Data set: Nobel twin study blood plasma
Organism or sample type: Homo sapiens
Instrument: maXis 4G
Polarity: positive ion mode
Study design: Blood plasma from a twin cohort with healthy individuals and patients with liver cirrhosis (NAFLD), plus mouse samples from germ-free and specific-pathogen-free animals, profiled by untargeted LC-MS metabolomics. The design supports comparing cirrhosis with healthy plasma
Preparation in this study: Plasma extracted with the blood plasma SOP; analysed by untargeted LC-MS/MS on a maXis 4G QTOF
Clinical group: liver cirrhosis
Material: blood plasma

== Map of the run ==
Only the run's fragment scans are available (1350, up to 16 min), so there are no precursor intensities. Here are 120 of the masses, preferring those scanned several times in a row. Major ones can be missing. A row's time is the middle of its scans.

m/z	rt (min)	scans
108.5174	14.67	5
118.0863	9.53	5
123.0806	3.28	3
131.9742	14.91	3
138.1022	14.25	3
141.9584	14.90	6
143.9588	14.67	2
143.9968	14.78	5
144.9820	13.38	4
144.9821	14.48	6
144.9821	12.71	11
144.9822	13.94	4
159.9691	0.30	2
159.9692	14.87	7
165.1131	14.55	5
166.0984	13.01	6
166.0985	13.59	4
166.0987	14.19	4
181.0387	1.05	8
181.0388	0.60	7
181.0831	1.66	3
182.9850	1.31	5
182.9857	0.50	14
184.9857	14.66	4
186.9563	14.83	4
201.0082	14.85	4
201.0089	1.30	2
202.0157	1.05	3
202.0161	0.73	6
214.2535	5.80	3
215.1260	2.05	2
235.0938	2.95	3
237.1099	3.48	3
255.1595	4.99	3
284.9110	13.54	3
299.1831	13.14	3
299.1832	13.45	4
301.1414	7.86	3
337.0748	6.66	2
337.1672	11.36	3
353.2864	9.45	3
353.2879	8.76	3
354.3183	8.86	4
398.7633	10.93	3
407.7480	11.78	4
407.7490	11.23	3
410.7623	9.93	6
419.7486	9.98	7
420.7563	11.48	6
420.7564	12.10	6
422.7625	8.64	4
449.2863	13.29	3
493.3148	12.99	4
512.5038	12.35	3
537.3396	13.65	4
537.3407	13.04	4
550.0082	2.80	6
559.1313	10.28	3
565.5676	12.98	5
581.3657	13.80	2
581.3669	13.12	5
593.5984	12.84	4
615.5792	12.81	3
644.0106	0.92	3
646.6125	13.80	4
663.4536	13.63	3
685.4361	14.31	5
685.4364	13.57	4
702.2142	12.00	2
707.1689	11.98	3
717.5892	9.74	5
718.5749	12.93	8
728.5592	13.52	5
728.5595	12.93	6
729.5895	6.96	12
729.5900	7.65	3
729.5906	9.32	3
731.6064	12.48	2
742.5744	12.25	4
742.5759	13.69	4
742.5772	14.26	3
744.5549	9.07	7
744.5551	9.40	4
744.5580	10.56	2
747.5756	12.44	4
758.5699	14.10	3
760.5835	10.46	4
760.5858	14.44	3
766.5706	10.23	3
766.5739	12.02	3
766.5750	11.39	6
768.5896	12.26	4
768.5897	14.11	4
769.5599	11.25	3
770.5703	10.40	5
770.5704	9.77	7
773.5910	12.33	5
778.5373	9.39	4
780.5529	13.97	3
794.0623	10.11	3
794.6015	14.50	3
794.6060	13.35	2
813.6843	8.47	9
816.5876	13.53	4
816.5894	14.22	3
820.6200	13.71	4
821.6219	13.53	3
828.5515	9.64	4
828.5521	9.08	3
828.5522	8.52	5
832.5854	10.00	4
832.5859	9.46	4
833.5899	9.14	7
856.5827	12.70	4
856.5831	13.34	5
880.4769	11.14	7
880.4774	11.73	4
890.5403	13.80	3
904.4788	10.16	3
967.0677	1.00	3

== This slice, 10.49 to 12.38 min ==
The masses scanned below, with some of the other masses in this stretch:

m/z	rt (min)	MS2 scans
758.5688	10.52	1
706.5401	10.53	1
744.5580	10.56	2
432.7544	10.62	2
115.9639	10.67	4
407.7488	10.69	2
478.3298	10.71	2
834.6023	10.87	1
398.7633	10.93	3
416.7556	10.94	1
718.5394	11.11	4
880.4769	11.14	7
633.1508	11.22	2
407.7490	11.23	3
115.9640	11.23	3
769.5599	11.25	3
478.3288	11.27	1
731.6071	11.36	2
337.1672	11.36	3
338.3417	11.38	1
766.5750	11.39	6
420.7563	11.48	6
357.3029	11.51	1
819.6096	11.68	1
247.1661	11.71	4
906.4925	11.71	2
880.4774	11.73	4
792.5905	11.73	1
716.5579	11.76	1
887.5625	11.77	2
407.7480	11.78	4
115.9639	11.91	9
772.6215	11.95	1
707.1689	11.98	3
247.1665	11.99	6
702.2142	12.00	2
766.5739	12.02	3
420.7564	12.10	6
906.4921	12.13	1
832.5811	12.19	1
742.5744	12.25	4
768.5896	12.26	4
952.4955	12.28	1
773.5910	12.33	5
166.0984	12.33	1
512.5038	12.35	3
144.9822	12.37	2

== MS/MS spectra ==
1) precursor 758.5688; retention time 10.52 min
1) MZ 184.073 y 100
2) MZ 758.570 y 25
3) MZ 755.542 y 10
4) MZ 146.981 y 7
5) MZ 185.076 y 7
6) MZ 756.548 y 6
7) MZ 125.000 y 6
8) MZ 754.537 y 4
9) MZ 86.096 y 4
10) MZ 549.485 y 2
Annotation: A weak lead: PC 34:2, C42H80NO8P, [M+H]+. Confidence 0.52.
Peak assignments:
758.570 C42H81NO8P+ (precursor)
125.000 C2H6O4P+

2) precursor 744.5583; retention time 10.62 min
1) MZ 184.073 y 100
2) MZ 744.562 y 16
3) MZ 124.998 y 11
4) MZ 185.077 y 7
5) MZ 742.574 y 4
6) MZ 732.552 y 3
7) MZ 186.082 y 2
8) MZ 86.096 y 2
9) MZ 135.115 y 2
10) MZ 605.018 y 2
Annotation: Composition C41H79NO8P+; not identified further. Confidence 1.00. Likely class: Glycerophospholipids.

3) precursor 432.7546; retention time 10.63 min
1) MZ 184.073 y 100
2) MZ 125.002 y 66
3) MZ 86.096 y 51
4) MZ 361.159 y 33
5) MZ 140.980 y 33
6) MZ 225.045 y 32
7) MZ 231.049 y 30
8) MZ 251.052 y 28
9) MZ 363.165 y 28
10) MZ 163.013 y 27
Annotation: No formula scored well. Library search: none.

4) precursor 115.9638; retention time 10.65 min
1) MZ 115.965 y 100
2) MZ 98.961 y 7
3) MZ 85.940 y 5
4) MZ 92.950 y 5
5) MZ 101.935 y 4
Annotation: Reads as inorganic or metal-containing ion. Confidence 0.65.

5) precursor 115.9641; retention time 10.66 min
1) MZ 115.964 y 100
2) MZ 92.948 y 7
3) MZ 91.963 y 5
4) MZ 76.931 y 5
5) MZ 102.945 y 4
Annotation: Reads as inorganic or metal-containing ion. Confidence 0.65.

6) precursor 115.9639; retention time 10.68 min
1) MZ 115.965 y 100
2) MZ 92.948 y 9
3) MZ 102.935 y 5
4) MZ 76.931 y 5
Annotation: Reads as inorganic or metal-containing ion. A better scan would help confirm this. Confidence 0.78.

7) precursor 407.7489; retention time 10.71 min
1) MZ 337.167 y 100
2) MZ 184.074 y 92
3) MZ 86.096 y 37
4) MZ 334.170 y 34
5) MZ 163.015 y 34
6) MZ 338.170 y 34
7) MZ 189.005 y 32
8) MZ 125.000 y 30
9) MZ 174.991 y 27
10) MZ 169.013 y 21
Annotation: No formula scored well. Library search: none.

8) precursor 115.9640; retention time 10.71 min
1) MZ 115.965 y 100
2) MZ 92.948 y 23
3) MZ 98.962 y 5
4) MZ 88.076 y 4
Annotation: Reads as inorganic or metal-containing ion. A better scan would help confirm this. Confidence 0.78.

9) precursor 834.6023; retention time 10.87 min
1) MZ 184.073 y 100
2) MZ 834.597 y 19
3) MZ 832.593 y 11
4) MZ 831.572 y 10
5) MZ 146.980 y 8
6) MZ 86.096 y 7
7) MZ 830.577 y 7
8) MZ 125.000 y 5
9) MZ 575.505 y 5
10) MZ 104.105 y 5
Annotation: C48H85NO8P+; most likely C48H84NO8P as [M+H]+. No structure assigned. Confidence 0.96. Likely class: Glycerophospholipids.
Peak assignments:
575.505 C37H67O4+
125.000 C2H6O4P+
86.096 C5H12N+

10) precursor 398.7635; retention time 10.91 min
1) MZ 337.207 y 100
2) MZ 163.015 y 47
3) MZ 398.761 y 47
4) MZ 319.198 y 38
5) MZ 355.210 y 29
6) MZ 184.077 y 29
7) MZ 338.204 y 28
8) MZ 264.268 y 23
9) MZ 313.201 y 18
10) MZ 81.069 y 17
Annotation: No formula scored well. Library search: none.

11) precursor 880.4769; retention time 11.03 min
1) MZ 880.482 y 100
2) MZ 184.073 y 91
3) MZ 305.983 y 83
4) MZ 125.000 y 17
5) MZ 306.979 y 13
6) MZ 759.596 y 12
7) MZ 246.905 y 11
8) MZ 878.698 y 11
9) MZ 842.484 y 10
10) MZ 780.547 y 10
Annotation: No formula scored well. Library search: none.

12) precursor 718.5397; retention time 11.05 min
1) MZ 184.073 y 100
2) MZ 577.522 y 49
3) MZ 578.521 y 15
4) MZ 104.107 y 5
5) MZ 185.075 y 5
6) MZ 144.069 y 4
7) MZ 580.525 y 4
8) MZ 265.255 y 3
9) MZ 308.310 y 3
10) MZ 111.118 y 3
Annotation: Composition C39H77NO8P+; not identified further. Confidence 1.00. Likely class: Glycerophospholipids.
Peak assignments:
104.107 C5H14NO+

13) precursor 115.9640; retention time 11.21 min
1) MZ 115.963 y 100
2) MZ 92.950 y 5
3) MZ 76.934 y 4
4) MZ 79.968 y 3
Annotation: Reads as inorganic or metal-containing ion. A better scan would help confirm this. Confidence 0.78.

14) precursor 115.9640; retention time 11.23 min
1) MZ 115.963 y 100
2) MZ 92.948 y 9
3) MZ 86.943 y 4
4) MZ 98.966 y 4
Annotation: Reads as inorganic or metal-containing ion. A better scan would help confirm this. Confidence 0.78.

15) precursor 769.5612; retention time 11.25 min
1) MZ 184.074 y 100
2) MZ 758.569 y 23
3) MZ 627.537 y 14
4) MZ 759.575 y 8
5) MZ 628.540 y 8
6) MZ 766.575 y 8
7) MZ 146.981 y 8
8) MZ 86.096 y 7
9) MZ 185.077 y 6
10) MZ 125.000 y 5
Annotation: Best ion formula, uncertain: C41H83KN2O6P+. Another ion of the same compound would help confirm this. Confidence 0.64.
Peak assignments:
86.096 C5H12N+

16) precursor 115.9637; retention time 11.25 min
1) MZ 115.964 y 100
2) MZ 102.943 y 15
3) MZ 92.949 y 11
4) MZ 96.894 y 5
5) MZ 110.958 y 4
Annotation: Reads as inorganic or metal-containing ion. Confidence 0.65.

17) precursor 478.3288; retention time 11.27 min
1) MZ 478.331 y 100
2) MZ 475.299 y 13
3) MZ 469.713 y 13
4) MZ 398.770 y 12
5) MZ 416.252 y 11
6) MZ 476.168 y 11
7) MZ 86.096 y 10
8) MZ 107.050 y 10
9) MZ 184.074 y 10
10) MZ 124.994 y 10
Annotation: Best ion formula, uncertain: C24H49NO6P+.

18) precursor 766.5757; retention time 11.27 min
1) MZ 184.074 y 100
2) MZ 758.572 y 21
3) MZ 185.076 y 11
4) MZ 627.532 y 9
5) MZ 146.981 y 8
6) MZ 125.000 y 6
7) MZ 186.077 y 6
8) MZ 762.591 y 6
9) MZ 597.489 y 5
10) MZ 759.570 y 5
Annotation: Best ion formula, uncertain: C44H81NO7P+. Confidence 0.87. Likely class: Glycerophospholipids.
Peak assignments:
627.532 C41H71O4+
125.000 C2H6O4P+

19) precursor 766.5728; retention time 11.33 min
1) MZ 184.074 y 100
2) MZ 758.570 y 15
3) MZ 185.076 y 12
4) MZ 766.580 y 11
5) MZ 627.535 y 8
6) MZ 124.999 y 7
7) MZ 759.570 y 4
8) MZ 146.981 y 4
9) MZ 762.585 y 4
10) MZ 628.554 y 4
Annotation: Best ion formula, uncertain: C44H81NO7P+. Confidence 0.87. Likely class: Glycerophospholipids.
Peak assignments:
766.580 C44H81NO7P+ (precursor)
627.535 C41H71O4+
124.999 C2H6O4P+

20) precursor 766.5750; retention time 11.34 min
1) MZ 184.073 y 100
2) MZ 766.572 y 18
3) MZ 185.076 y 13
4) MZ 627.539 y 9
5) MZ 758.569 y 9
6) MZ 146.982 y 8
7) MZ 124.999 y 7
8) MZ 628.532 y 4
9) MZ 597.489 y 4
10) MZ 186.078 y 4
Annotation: Best ion formula, uncertain: C44H81NO7P+. Confidence 0.87. Likely class: Glycerophospholipids.
Peak assignments:
766.572 C44H81NO7P+ (precursor)
628.532 C40H70NO4+
597.489 C39H65O4+
124.999 C2H6O4P+

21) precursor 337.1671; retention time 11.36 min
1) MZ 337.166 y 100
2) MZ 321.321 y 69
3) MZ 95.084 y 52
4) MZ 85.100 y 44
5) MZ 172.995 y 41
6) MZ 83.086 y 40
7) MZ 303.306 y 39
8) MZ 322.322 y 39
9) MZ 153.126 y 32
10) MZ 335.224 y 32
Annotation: No formula scored well. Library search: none.

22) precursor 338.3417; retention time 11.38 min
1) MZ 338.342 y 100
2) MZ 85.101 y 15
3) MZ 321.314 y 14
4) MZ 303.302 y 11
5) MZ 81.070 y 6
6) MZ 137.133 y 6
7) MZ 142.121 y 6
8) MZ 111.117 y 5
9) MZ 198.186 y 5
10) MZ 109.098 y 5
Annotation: A weak lead: FA 22:1 amide, C22H43NO, [M+H]+.

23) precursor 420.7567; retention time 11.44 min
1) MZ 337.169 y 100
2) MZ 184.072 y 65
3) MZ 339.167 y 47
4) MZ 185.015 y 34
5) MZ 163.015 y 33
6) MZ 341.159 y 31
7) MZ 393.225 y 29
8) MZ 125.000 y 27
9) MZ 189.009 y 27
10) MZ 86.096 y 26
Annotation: No formula scored well. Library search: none.

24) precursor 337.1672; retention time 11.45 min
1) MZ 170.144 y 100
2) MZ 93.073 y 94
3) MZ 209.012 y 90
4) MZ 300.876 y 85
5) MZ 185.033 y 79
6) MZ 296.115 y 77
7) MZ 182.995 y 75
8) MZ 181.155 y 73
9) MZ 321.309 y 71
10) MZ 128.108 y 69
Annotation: No formula scored well. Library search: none.

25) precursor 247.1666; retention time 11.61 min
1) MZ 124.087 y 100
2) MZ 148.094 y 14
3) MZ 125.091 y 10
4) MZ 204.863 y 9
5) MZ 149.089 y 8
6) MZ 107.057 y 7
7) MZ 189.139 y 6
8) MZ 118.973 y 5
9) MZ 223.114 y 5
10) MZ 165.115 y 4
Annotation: Best ion formula, uncertain: C12H19N6+. A better scan would help confirm this. Confidence 0.90.
Peak assignments:
124.087 C6H10N3+

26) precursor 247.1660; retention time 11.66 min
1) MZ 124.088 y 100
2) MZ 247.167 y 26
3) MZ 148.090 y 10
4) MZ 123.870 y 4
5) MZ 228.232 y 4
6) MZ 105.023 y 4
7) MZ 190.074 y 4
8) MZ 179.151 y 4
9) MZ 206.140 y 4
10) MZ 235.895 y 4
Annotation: Best ion formula, uncertain: C12H19N6+. A better scan would help confirm this. Confidence 0.88.
Peak assignments:
247.167 C12H19N6+ (precursor)
124.088 C6H10N3+

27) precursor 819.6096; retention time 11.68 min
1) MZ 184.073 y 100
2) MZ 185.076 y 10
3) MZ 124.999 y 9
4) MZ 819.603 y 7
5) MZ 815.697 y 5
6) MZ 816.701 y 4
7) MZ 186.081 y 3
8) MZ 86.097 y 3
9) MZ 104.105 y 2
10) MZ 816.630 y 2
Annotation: A weak lead: PC O-40:7, C48H84NO7P, [M+H]+. What was isolated is the M+1 isotope of that ion. Confidence 0.67.

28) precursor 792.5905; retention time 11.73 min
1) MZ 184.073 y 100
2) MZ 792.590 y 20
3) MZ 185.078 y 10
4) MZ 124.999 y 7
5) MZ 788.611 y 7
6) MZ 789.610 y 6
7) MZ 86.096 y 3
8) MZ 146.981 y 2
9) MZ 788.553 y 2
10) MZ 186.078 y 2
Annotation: C46H83NO7P+; most likely C46H82NO7P as [M+H]+. No structure assigned. Confidence 0.83. Likely class: Glycerophospholipids. A better scan would help confirm this.
Peak assignments:
792.590 C46H83NO7P+ (precursor)
124.999 C2H6O4P+

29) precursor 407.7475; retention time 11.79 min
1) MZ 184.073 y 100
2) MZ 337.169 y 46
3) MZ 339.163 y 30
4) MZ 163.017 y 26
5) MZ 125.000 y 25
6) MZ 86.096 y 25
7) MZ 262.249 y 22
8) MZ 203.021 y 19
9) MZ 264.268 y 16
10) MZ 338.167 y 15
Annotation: No formula scored well. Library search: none.

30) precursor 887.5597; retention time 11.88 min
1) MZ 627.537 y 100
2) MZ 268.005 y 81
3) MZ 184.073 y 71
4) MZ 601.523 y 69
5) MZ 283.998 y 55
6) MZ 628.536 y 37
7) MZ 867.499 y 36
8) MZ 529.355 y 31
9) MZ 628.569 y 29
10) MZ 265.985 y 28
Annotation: No formula scored well. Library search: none.

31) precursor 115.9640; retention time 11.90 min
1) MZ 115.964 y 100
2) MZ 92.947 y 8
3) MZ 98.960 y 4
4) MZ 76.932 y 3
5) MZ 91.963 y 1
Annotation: Reads as inorganic or metal-containing ion. Confidence 0.80.

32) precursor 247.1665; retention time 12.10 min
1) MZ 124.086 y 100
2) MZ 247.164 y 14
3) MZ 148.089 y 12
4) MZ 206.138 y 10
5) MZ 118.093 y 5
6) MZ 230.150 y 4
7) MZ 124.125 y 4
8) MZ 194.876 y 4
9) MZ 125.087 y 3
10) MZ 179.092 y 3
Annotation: Composition C12H19N6+; not identified further. A better scan would help confirm this. Confidence 0.97.
Peak assignments:
247.164 C12H19N6+ (precursor)
124.086 C6H10N3+

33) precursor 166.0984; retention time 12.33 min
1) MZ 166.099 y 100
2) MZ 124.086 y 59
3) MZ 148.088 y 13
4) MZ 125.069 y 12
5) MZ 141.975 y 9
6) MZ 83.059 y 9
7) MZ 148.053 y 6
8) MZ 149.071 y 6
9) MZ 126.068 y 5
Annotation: Neutral losses: NH3 to 149.071, H2O to 148.088. Ranked ion formulas (unconfirmed): C8H12N3O+, score 0.63. If right, neutral C8H11N3O, [M+H]+. If C8H12N3O+: fragments: 149.071 C8H9N2O+, 124.086 C6H10N3+. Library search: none.

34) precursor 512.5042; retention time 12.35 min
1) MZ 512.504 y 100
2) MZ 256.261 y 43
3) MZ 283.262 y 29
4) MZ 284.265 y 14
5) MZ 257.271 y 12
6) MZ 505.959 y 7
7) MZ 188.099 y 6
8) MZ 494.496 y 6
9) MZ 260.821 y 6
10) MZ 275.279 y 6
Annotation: Best ion formula, uncertain: C32H66NO3+.

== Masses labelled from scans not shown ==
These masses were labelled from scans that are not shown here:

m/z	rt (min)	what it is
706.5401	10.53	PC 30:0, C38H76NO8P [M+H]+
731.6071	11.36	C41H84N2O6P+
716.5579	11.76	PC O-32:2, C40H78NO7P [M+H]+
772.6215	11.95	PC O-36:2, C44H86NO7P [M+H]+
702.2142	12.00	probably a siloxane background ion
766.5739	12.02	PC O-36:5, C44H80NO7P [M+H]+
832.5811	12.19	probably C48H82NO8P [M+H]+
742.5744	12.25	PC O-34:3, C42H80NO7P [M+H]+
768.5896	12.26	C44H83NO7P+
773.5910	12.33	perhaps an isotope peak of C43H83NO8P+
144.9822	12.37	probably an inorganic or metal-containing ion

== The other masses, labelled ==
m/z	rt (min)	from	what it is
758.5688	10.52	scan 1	tentatively PC 34:2, C42H80NO8P [M+H]+
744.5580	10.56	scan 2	C41H79NO8P+
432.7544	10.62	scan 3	unlabelled
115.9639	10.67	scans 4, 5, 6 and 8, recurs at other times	probably an inorganic or metal-containing ion (perhaps background, or a peak's tail)
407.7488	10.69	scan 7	unlabelled
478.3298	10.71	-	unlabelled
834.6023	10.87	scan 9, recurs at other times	probably C48H84NO8P [M+H]+ (perhaps background, or a peak's tail)
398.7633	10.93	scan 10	unlabelled
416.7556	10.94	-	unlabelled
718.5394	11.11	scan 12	C39H77NO8P+
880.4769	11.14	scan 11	unlabelled
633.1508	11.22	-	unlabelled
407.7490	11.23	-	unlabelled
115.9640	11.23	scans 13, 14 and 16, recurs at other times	probably an inorganic or metal-containing ion (perhaps background, or a peak's tail)
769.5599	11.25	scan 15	tentatively C41H83KN2O6P+
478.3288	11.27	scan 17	tentatively C24H49NO6P+
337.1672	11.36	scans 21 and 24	unlabelled
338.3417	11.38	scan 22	tentatively FA 22:1 amide, C22H43NO [M+H]+, usually a lab contaminant
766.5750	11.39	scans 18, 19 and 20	tentatively C44H81NO7P+
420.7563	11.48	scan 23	unlabelled
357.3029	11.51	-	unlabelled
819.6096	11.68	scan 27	perhaps an isotope peak of C48H85NO7P+
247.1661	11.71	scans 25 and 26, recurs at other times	tentatively C12H19N6+ (perhaps background, or a peak's tail)
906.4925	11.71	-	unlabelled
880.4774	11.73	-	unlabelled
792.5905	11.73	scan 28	probably C46H82NO7P [M+H]+
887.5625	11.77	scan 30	unlabelled
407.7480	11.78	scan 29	unlabelled
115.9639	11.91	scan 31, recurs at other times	probably an inorganic or metal-containing ion (perhaps background, or a peak's tail)
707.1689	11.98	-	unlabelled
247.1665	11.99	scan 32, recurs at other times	probably C12H19N6+ (perhaps background, or a peak's tail)
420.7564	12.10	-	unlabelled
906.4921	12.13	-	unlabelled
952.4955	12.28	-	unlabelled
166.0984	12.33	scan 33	unlabelled
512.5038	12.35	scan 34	tentatively C32H66NO3+